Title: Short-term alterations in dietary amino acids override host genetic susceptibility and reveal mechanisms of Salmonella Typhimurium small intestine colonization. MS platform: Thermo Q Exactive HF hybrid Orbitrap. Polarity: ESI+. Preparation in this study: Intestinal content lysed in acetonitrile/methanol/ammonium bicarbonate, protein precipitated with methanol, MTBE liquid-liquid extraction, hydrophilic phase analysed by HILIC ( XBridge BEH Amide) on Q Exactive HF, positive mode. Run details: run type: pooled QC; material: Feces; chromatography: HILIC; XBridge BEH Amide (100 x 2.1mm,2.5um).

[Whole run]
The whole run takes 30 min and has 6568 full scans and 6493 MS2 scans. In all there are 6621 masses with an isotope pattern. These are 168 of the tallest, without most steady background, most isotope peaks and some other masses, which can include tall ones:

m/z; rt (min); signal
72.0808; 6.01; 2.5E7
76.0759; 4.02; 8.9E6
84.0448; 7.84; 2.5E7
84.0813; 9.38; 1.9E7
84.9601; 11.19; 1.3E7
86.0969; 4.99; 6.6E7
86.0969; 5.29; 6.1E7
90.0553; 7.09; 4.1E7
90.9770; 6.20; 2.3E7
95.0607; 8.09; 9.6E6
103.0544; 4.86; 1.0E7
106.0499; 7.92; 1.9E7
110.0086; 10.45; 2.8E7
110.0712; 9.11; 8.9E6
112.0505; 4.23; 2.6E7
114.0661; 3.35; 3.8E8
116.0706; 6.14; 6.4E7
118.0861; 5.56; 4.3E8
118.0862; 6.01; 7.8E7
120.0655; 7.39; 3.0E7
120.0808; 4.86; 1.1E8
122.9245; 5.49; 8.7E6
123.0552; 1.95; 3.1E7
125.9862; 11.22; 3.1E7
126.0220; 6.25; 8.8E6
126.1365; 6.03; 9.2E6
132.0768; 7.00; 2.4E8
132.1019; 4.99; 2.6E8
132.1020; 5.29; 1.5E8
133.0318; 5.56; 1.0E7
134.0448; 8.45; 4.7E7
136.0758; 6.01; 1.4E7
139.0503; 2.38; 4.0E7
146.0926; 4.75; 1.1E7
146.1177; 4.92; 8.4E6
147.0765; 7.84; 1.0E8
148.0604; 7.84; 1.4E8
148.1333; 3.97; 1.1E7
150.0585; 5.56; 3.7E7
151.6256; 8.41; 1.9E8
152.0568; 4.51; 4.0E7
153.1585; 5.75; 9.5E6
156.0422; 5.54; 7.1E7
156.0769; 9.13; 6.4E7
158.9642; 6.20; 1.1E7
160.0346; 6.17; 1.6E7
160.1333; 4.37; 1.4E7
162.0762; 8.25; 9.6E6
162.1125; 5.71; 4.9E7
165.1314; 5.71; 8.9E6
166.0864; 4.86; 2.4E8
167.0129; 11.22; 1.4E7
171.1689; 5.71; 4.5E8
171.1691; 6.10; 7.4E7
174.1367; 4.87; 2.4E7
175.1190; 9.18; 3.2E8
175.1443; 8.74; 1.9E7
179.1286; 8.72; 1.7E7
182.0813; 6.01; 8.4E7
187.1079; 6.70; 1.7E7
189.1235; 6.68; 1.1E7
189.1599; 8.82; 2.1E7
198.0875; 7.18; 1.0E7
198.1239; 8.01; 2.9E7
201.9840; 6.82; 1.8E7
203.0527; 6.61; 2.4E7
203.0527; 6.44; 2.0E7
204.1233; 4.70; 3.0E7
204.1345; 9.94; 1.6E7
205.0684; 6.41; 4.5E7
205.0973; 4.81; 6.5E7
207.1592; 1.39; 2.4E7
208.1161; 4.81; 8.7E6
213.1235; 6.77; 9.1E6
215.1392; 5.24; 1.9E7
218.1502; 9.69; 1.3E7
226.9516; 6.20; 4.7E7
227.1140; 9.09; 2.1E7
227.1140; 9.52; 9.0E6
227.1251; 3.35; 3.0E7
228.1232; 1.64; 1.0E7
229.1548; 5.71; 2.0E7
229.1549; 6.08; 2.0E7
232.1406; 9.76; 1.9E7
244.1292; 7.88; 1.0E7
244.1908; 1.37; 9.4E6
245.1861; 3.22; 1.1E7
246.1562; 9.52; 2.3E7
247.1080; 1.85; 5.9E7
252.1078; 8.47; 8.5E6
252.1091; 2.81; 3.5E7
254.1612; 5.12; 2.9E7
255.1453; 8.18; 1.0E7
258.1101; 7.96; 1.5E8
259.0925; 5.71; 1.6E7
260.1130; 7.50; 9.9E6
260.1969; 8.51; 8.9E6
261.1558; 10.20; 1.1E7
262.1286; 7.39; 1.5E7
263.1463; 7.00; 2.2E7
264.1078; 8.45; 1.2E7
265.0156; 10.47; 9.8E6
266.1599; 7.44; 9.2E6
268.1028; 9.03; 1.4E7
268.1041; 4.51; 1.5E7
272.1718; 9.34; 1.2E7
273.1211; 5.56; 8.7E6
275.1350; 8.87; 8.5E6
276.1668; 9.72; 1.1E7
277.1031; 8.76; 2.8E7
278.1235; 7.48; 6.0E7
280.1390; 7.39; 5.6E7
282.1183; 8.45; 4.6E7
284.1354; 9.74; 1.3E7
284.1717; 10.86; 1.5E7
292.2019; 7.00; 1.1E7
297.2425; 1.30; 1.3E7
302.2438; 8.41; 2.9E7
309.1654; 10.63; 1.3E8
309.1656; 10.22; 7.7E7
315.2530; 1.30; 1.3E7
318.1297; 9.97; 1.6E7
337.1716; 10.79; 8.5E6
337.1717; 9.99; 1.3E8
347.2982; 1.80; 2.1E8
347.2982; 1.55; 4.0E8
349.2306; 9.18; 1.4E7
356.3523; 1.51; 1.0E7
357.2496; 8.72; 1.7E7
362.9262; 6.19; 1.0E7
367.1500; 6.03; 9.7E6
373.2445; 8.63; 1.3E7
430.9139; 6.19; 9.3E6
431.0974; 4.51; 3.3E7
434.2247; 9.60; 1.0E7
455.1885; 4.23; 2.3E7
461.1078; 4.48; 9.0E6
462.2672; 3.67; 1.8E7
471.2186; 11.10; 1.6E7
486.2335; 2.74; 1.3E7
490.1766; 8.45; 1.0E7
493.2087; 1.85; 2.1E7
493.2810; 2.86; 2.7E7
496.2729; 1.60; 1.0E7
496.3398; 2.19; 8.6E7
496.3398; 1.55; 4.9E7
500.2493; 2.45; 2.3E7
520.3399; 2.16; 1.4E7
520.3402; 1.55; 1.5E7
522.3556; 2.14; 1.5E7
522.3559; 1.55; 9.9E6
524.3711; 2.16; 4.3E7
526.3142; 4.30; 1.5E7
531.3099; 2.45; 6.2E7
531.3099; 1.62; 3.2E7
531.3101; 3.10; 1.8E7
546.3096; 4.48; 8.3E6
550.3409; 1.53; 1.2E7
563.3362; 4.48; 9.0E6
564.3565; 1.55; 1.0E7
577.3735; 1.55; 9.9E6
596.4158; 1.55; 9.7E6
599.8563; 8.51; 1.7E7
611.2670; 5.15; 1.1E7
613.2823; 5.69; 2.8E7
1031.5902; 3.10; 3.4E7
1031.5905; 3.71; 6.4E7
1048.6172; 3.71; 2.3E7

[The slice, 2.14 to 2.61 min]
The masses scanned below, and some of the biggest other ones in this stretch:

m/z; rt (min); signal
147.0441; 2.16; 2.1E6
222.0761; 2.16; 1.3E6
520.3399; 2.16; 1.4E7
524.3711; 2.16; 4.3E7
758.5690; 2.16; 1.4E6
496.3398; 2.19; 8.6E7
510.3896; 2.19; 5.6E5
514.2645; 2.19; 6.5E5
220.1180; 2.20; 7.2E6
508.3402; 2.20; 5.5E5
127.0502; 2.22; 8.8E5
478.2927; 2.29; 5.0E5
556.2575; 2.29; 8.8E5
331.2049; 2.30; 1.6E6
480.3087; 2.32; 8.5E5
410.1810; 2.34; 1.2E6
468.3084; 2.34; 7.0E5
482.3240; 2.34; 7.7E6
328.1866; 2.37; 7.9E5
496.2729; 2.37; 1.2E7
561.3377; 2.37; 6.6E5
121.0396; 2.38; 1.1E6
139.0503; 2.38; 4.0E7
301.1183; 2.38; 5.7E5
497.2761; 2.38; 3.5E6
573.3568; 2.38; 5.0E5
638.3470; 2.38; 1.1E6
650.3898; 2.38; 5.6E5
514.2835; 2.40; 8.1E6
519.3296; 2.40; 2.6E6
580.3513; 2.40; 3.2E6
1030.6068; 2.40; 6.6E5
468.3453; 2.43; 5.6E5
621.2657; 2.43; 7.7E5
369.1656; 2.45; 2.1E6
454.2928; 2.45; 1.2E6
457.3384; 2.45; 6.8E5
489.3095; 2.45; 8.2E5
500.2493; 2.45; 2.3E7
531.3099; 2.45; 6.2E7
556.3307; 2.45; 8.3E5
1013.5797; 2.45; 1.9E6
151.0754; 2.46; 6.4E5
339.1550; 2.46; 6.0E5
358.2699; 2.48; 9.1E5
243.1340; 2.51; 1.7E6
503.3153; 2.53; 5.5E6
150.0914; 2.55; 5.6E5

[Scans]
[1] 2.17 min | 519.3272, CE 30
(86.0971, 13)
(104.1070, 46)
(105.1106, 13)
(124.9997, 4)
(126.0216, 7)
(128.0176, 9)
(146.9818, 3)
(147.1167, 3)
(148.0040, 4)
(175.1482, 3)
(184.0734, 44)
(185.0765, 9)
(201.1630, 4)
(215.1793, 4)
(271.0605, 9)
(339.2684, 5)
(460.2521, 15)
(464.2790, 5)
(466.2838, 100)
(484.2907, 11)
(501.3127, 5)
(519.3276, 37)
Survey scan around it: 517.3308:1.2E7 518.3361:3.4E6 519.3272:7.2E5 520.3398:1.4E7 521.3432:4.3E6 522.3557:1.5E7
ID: Precursor loses H2O + NH3 to 484.2907. By mass alone: 104.1070 C5H14NO+. Commonly read as 104.1070 (choline), though other structures fit.

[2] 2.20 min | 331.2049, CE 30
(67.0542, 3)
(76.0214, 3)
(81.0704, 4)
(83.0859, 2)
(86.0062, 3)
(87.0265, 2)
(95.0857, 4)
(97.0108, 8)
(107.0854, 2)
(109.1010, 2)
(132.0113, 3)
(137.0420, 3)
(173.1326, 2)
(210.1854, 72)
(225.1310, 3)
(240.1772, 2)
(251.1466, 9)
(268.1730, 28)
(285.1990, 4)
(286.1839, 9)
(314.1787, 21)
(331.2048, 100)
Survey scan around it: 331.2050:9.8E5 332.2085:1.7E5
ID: Composition C16H31N2O3S+; not identified further. (p = 0.96). Likely class: Carboxylic acids and derivatives.
Peak formulas, by exact mass:
  331.2048 C16H31N2O3S+ precursor
  314.1787 C16H28NO3S+ (NH3 lost)
  286.1839 C15H28NO2S+ (CH3NO lost)
  285.1990 C15H29N2OS+ (CH2O2 lost)
  268.1730 C15H26NOS+ (CH5NO2 lost)
  251.1466 C15H23OS+
  210.1854 C13H24NO+
  137.0420 C8H9S+
  97.0108 C5H5S+
  95.0857 C7H11+
  81.0704 C6H9+

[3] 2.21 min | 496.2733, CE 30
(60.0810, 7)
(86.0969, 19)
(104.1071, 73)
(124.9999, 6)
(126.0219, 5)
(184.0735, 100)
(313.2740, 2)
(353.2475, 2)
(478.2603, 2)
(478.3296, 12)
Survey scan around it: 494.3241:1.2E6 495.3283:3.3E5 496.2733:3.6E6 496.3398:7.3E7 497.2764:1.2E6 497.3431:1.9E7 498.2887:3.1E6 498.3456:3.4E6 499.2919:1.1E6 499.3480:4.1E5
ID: Candidate ion formulas, none certain: C26H42NO6S+ 0.80. Top candidate: [M+H]+ of C26H41NO6S. If C26H42NO6S+: assigned ions: 126.0219 C2H8NO3S+, 104.1071 C5H14NO+, 86.0969 C5H12N+, 60.0810 C3H10N+. The spectrum may be mixed.

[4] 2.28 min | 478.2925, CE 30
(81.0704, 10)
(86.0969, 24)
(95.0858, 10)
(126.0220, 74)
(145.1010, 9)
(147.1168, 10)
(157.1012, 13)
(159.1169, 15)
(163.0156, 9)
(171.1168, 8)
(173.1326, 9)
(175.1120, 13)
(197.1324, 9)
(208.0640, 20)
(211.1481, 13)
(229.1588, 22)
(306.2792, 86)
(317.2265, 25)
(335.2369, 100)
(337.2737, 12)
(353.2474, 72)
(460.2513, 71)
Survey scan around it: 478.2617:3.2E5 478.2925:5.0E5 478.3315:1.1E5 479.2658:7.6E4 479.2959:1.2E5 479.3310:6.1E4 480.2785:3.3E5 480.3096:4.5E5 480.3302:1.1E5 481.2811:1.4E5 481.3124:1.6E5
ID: Tentative composition C23H45NO7P+. This spectrum alone may not be enough to confirm it. (p = 0.70).
Peak formulas, by exact mass:
  337.2737 C21H37O3+
  306.2792 C20H36NO+
  229.1588 C16H21O+
  211.1481 C16H19+
  197.1324 C15H17+
  175.1120 C12H15O+
  173.1326 C13H17+
  171.1168 C13H15+
  163.0156 C5H8O4P+
  159.1169 C12H15+
  157.1012 C12H13+
  147.1168 C11H15+
  145.1010 C11H13+
  95.0858 C7H11+
  86.0969 C5H12N+
  81.0704 C6H9+

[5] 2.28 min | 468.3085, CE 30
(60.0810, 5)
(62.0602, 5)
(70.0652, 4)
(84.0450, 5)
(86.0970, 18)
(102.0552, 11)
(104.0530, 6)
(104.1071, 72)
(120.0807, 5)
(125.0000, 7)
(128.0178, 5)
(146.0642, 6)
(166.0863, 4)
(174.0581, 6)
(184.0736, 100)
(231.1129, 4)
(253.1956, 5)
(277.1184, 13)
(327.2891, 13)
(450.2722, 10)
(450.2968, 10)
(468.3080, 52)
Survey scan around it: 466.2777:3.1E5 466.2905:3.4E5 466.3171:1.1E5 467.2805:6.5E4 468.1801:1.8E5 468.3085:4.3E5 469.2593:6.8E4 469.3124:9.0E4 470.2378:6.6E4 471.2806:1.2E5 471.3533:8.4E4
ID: Composition C22H47NO7P+; not identified further. (p = 1.00). Likely class: Glycerophospholipids.
Peak formulas, by exact mass:
  468.3080 C22H47NO7P+ precursor
  327.2891 C20H39O3+
  253.1956 C19H25+
  184.0736 C5H15NO4P+
  166.0863 C9H12NO2+
  125.0000 C2H6O4P+
  120.0807 C8H10N+
  104.1071 C5H14NO+
  102.0552 C4H8NO2+
  86.0970 C5H12N+
  84.0450 C4H6NO+
  70.0652 C4H8N+
  62.0602 C2H8NO+
  60.0810 C3H10N+

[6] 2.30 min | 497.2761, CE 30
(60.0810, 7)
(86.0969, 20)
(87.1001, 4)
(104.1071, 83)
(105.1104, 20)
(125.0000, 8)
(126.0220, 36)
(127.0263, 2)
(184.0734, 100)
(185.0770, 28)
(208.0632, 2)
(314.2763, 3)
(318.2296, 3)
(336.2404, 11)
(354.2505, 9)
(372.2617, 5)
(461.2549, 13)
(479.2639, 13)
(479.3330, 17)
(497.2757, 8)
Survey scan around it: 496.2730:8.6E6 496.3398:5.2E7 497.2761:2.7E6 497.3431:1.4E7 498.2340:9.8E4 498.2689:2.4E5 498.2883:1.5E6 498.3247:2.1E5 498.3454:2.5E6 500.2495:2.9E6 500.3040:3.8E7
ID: By mass alone: 104.1071 C5H14NO+, 86.0969 C5H12N+, 60.0810 C3H10N+. Commonly read as 104.1071 (choline), though other structures fit. The spectrum may be mixed.

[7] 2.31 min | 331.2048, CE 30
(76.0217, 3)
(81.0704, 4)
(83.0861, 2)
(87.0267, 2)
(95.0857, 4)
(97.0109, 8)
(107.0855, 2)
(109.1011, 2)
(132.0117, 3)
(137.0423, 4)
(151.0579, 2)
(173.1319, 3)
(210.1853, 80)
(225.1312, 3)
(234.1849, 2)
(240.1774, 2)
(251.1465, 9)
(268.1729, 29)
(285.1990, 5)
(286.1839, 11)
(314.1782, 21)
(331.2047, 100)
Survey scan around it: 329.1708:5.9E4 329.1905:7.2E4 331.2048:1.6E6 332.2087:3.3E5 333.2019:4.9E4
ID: Composition C16H31N2O3S+; not identified further. (p = 0.96). Likely class: Carboxylic acids and derivatives.
Peak formulas, by exact mass:
  331.2047 C16H31N2O3S+ precursor
  314.1782 C16H28NO3S+ (NH3 lost)
  286.1839 C15H28NO2S+ (CH3NO lost)
  285.1990 C15H29N2OS+ (CH2O2 lost)
  268.1729 C15H26NOS+ (CH5NO2 lost)
  251.1465 C15H23OS+
  225.1312 C13H21OS+
  210.1853 C13H24NO+
  137.0423 C8H9S+
  97.0109 C5H5S+
  95.0857 C7H11+
  81.0704 C6H9+

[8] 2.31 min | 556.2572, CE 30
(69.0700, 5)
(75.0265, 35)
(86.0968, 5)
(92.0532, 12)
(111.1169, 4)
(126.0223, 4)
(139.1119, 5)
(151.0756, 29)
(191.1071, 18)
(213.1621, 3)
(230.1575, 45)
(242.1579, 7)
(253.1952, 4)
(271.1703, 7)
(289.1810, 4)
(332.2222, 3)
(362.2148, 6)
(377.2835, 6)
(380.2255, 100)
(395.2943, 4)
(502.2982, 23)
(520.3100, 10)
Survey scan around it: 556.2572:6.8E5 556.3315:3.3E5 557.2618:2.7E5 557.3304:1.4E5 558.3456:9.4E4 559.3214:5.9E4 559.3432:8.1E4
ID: C27H42NO9S+; most likely C27H41NO9S as [M+H]+. No structure assigned. (p = 0.83).
Structure candidates for C27H41NO9S [M+H]+, most likely first:
  CSCCNC(=O)C(C)CCCC1(C)CCc2cc(OC3OC(C(=O)O)C(O)C(O)C3O)c(C)c(C)c2O1 (in silico): 16%
  not listed: 84%
Peak formulas, by exact mass:
  380.2255 C21H34NO3S+
  362.2148 C21H32NO2S+
  289.1810 C18H25O3+
  271.1703 C18H23O2+
  253.1952 C19H25+
  242.1579 C13H24NOS+
  230.1575 C12H24NOS+
  191.1071 C12H15O2+
  151.0756 C9H11O2+
  139.1119 C9H15O+
  92.0532 C3H10NS+
  86.0968 C5H12N+
  75.0265 C3H7S+
  69.0700 C5H9+

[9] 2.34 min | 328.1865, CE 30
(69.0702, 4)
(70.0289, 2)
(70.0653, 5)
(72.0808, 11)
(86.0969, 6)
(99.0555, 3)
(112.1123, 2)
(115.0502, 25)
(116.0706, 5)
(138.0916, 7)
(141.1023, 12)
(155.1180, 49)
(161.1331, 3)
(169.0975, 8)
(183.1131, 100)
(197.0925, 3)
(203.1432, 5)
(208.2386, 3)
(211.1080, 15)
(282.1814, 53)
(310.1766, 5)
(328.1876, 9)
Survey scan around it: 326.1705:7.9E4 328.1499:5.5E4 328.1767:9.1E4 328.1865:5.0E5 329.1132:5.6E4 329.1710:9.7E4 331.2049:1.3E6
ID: Tentative composition C15H26N3O5+. (p = 0.77).
Peak formulas, by exact mass:
  328.1876 C15H26N3O5+ precursor
  310.1766 C15H24N3O4+ (H2O lost)
  282.1814 C14H24N3O3+ (CH2O2 lost)
  211.1080 C10H15N2O3+
  203.1432 C14H19O+
  183.1131 C9H15N2O2+
  169.0975 C8H13N2O2+
  155.1180 C8H15N2O+
  141.1023 C7H13N2O+
  138.0916 C8H12NO+
  116.0706 C5H10NO2+
  115.0502 C4H7N2O2+
  86.0969 C5H12N+
  72.0808 C4H10N+
  70.0653 C4H8N+
  69.0702 C5H9+

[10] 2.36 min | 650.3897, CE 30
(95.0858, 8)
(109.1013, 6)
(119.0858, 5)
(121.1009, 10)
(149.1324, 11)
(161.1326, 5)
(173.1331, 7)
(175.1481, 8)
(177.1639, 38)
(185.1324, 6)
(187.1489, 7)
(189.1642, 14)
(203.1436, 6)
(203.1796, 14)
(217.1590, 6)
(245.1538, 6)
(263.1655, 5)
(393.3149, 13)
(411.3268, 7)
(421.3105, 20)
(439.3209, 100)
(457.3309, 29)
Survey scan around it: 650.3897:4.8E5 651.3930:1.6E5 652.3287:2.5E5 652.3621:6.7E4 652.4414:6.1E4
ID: C35H56NO10+; most likely C35H52O10 as [M+NH4]+. No structure assigned. (p = 0.91).
Peak formulas, by exact mass:
  457.3309 C29H45O4+
  439.3209 C29H43O3+
  421.3105 C29H41O2+
  411.3268 C28H43O2+
  393.3149 C28H41O+
  245.1538 C16H21O2+
  217.1590 C15H21O+
  203.1796 C15H23+
  203.1436 C14H19O+
  189.1642 C14H21+
  187.1489 C14H19+
  185.1324 C14H17+
  177.1639 C13H21+
  175.1481 C13H19+
  173.1331 C13H17+
  161.1326 C12H17+
  149.1324 C11H17+
  121.1009 C9H13+
  119.0858 C9H11+
  109.1013 C8H13+
  95.0858 C7H11+

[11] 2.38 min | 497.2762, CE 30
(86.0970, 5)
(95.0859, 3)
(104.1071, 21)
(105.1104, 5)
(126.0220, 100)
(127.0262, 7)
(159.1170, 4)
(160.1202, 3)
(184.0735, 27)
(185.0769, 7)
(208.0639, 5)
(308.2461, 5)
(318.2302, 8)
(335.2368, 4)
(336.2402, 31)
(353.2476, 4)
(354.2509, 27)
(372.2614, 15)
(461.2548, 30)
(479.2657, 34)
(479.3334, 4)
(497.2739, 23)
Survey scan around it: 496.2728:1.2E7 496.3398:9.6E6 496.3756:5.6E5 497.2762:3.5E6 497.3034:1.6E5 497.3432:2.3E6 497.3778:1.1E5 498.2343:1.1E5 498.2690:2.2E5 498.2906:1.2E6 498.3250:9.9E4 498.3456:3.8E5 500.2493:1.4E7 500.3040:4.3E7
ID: Tentative composition C26H42NO6S+. (p = 0.80) Likely class: Steroids and steroid derivatives. The selected precursor is its M+1 isotope peak.

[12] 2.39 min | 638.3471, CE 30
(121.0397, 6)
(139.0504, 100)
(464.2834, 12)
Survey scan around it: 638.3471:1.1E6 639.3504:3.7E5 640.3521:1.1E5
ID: Candidate ion formulas, none certain: C33H45FN7O5+ 0.90. Top candidate: [M+H]+ of C33H44FN7O5. If C33H45FN7O5+: fragment formulas: 464.2834 C27H35FN5O+, 139.0504 C6H7N2O2+, 121.0397 C6H5N2O+.

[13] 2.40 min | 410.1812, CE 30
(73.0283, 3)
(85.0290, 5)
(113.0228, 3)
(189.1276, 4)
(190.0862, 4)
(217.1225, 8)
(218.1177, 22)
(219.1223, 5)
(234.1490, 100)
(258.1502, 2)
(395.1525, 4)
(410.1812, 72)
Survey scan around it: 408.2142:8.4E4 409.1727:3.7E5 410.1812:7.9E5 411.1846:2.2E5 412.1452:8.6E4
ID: C20H28NO8+; most likely C20H27NO8 as [M+H]+. No structure assigned. (p = 0.72).
Peak formulas, by exact mass:
  410.1812 C20H28NO8+ precursor
  234.1490 C14H20NO2+
  218.1177 C13H16NO2+
  217.1225 C14H17O2+
  190.0862 C11H12NO2+
  189.1276 C13H17O+
  85.0290 C4H5O2+

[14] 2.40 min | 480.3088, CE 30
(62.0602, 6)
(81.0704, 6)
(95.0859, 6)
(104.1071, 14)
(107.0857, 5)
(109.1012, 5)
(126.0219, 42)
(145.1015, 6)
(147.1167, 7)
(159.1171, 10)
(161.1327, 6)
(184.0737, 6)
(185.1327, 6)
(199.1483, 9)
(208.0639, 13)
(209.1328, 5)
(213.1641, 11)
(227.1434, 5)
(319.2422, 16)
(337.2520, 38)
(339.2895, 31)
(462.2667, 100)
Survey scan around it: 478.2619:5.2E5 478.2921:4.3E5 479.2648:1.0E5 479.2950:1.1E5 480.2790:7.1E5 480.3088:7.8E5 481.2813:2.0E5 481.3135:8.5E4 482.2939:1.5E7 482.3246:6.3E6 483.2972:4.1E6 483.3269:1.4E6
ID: Composition C23H47NO7P+; not identified further.

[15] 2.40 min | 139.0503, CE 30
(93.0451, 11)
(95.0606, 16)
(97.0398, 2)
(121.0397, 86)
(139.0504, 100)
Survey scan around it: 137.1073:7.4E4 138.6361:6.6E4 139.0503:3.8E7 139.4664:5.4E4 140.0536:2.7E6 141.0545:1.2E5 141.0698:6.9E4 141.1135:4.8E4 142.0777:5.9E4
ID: [M+H]+, C6H6N2O2, O=C(O)C=Cc1c[nH]cn1, Urocanic acid [level 2]. (Organoheterocyclic compounds / Azoles).
Peak formulas, by exact mass:
  139.0504 C6H7N2O2+ precursor
  121.0397 C6H5N2O+ (H2O lost)
  97.0398 C4H5N2O+ (C2H2O lost)
  95.0606 C5H7N2+ (CO2 lost)
  93.0451 C5H5N2+ (CH2O2 lost)

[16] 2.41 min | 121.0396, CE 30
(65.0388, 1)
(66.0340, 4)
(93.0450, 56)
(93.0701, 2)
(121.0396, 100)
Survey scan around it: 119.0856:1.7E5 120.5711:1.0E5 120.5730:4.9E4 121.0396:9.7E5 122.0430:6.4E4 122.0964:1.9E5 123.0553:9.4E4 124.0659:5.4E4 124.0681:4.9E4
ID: Appears at about the same time as scan 15, and together they fit one molecule, C6H6N2O2, as [M+H]+ there and [M+H-H2O]+ here. The ion is then C6H5N2O+.
Peak formulas, by exact mass:
  121.0396 C6H5N2O+ precursor
  93.0450 C5H5N2+ (CO lost)
  66.0340 C4H4N+ (C2HNO lost)

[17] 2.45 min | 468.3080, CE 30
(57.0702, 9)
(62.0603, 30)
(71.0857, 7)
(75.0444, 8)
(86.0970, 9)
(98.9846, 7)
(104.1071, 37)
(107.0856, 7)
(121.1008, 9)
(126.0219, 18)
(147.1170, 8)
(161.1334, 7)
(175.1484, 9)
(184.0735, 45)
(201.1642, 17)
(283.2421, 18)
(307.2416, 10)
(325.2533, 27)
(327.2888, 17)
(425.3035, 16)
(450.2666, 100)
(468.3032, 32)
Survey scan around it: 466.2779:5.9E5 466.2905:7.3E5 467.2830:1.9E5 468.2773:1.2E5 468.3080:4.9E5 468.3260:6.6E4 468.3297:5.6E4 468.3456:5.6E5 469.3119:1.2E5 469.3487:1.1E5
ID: Composition C22H47NO7P+; not identified further. A better scan would help confirm this. (p = 0.98) The spectrum may be mixed.
Peak formulas, by exact mass:
  425.3035 C21H46O6P+ (HNCO lost)
  327.2888 C20H39O3+
  283.2421 C21H31+
  201.1642 C15H21+
  184.0735 C5H15NO4P+
  175.1484 C13H19+
  161.1334 C12H17+
  147.1170 C11H15+
  121.1008 C9H13+
  107.0856 C8H11+
  104.1071 C5H14NO+
  98.9846 H4O4P+
  86.0970 C5H12N+
  75.0444 C3H7O2+
  71.0857 C5H11+
  62.0603 C2H8NO+
  57.0702 C4H9+

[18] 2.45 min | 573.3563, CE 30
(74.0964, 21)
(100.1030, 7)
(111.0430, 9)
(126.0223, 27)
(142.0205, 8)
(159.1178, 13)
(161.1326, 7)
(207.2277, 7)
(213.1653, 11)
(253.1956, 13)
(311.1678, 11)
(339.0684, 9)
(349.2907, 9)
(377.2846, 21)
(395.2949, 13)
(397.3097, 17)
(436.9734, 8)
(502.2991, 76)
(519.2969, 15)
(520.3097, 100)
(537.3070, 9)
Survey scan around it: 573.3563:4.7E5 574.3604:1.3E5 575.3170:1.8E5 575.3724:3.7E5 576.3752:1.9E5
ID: Tentative composition C29H53N2O7S+. (p = 0.65). Likely class: Steroids and steroid derivatives.
Peak formulas, by exact mass:
  520.3097 C29H46NO5S+ (2 H2O + NH3 lost)
  502.2991 C29H44NO4S+
  397.3097 C27H41O2+
  311.1678 C17H27O3S+
  253.1956 C19H25+
  161.1326 C12H17+
  159.1178 C12H15+
  126.0223 C2H8NO3S+
  74.0964 C4H12N+

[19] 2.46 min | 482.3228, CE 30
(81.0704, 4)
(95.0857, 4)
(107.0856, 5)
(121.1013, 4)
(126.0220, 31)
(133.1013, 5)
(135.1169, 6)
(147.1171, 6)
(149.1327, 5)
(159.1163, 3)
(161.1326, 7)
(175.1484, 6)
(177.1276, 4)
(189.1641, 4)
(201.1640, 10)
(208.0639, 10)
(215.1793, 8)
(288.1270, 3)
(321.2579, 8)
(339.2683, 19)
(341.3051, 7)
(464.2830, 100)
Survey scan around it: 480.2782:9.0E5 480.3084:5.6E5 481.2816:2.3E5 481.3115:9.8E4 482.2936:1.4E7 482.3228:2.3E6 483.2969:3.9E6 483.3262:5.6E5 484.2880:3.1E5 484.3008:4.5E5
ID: By mass alone: 161.1326 C12H17+, 147.1171 C11H15+, 135.1169 C10H15+. The spectrum may be mixed.

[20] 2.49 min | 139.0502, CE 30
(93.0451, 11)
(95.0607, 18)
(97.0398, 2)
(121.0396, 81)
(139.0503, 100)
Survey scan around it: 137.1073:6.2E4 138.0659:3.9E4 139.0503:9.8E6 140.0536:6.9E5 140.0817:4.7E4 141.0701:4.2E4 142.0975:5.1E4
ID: [M+H]+ of C6H6N2O2, probably Urocanic acid, O=C(O)C=Cc1cnc[nH]1. (p = 0.81).
Structure candidates for C6H6N2O2 [M+H]+, most likely first:
  Urocanic acid, O=C(O)C=Cc1cnc[nH]1: 81%
  not listed: 19%
Peak formulas, by exact mass:
  139.0503 C6H7N2O2+ precursor
  121.0396 C6H5N2O+ (H2O lost)
  95.0607 C5H7N2+ (CO2 lost)
  93.0451 C5H5N2+ (CH2O2 lost)

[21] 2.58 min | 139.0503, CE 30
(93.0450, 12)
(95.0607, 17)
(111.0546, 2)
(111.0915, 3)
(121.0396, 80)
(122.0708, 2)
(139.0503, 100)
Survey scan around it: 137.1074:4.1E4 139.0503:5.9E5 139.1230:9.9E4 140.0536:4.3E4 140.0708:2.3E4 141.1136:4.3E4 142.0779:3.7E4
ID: [M+H]+ of C6H6N2O2, probably Urocanic acid, O=C(O)C=Cc1cnc[nH]1. (p = 0.81). Likely class: Azoles.
Structure candidates for C6H6N2O2 [M+H]+, most likely first:
  Urocanic acid, O=C(O)C=Cc1cnc[nH]1: 81%
  not listed: 19%
Peak formulas, by exact mass:
  139.0503 C6H7N2O2+ precursor
  121.0396 C6H5N2O+ (H2O lost)
  95.0607 C5H7N2+ (CO2 lost)
  93.0450 C5H5N2+ (CH2O2 lost)

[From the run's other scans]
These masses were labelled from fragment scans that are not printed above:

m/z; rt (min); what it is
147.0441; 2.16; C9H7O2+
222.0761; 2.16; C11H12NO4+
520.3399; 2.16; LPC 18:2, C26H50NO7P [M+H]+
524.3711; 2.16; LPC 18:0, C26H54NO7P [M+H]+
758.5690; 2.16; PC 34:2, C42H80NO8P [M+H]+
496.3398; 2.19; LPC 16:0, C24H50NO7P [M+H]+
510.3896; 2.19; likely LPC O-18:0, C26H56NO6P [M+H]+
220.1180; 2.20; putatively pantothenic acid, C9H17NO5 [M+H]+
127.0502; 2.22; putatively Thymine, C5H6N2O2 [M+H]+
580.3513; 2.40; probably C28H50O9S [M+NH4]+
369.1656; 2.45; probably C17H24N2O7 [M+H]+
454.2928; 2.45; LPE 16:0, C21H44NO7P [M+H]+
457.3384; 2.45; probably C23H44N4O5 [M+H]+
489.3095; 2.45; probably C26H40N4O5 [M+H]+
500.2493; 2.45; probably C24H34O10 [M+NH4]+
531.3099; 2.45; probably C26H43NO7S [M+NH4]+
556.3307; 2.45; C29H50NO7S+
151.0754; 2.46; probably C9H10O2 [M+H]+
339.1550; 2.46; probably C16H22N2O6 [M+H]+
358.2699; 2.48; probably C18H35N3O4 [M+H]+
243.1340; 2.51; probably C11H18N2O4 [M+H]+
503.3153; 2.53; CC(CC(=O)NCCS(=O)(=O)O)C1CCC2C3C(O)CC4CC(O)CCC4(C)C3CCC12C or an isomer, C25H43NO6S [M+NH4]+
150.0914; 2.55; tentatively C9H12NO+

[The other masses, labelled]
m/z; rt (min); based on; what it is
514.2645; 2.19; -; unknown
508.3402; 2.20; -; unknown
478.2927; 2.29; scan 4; tentatively C23H45NO7P+
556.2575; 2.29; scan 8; probably C27H41NO9S [M+H]+
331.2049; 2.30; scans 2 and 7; C16H31N2O3S+
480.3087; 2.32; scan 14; probably C23H47NO7P+
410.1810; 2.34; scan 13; probably C20H27NO8 [M+H]+
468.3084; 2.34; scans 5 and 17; C22H47NO7P+
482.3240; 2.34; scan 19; unknown
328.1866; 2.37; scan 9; tentatively C15H26N3O5+
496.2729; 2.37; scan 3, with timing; probably [M+H-H2O]+ of the molecule that gives 531.3099 (C26H43NO7S)
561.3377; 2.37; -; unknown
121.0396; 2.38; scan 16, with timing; probably [M+H-H2O]+ of the molecule that gives 139.0503 (putatively Urocanic acid)
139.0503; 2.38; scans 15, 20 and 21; putatively Urocanic acid, C6H6N2O2 [M+H]+
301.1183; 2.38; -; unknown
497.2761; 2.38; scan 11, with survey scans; probably an isotope peak of 496.2729
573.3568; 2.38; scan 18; tentatively C29H53N2O7S+
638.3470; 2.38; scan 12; unknown
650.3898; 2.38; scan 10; probably C35H52O10 [M+NH4]+
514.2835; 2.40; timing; probably [M+H]+ of the molecule that gives 531.3099 (C26H43NO7S)
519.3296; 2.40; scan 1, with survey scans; probably an isotope peak of 517.3307
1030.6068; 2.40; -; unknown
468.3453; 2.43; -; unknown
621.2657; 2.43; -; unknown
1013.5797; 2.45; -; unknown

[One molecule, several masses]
- At 2.38 min, 2 masses probably come from one molecule, putatively Urocanic acid (C6H6N2O2): 139.0503 [M+H]+ and 121.0396 [M+H-H2O]+.
- At 2.45 min, 3 masses probably come from one molecule, C26H43NO7S: 531.3099 [M+NH4]+, 514.2835 [M+H]+ and 496.2729 [M+H-H2O]+.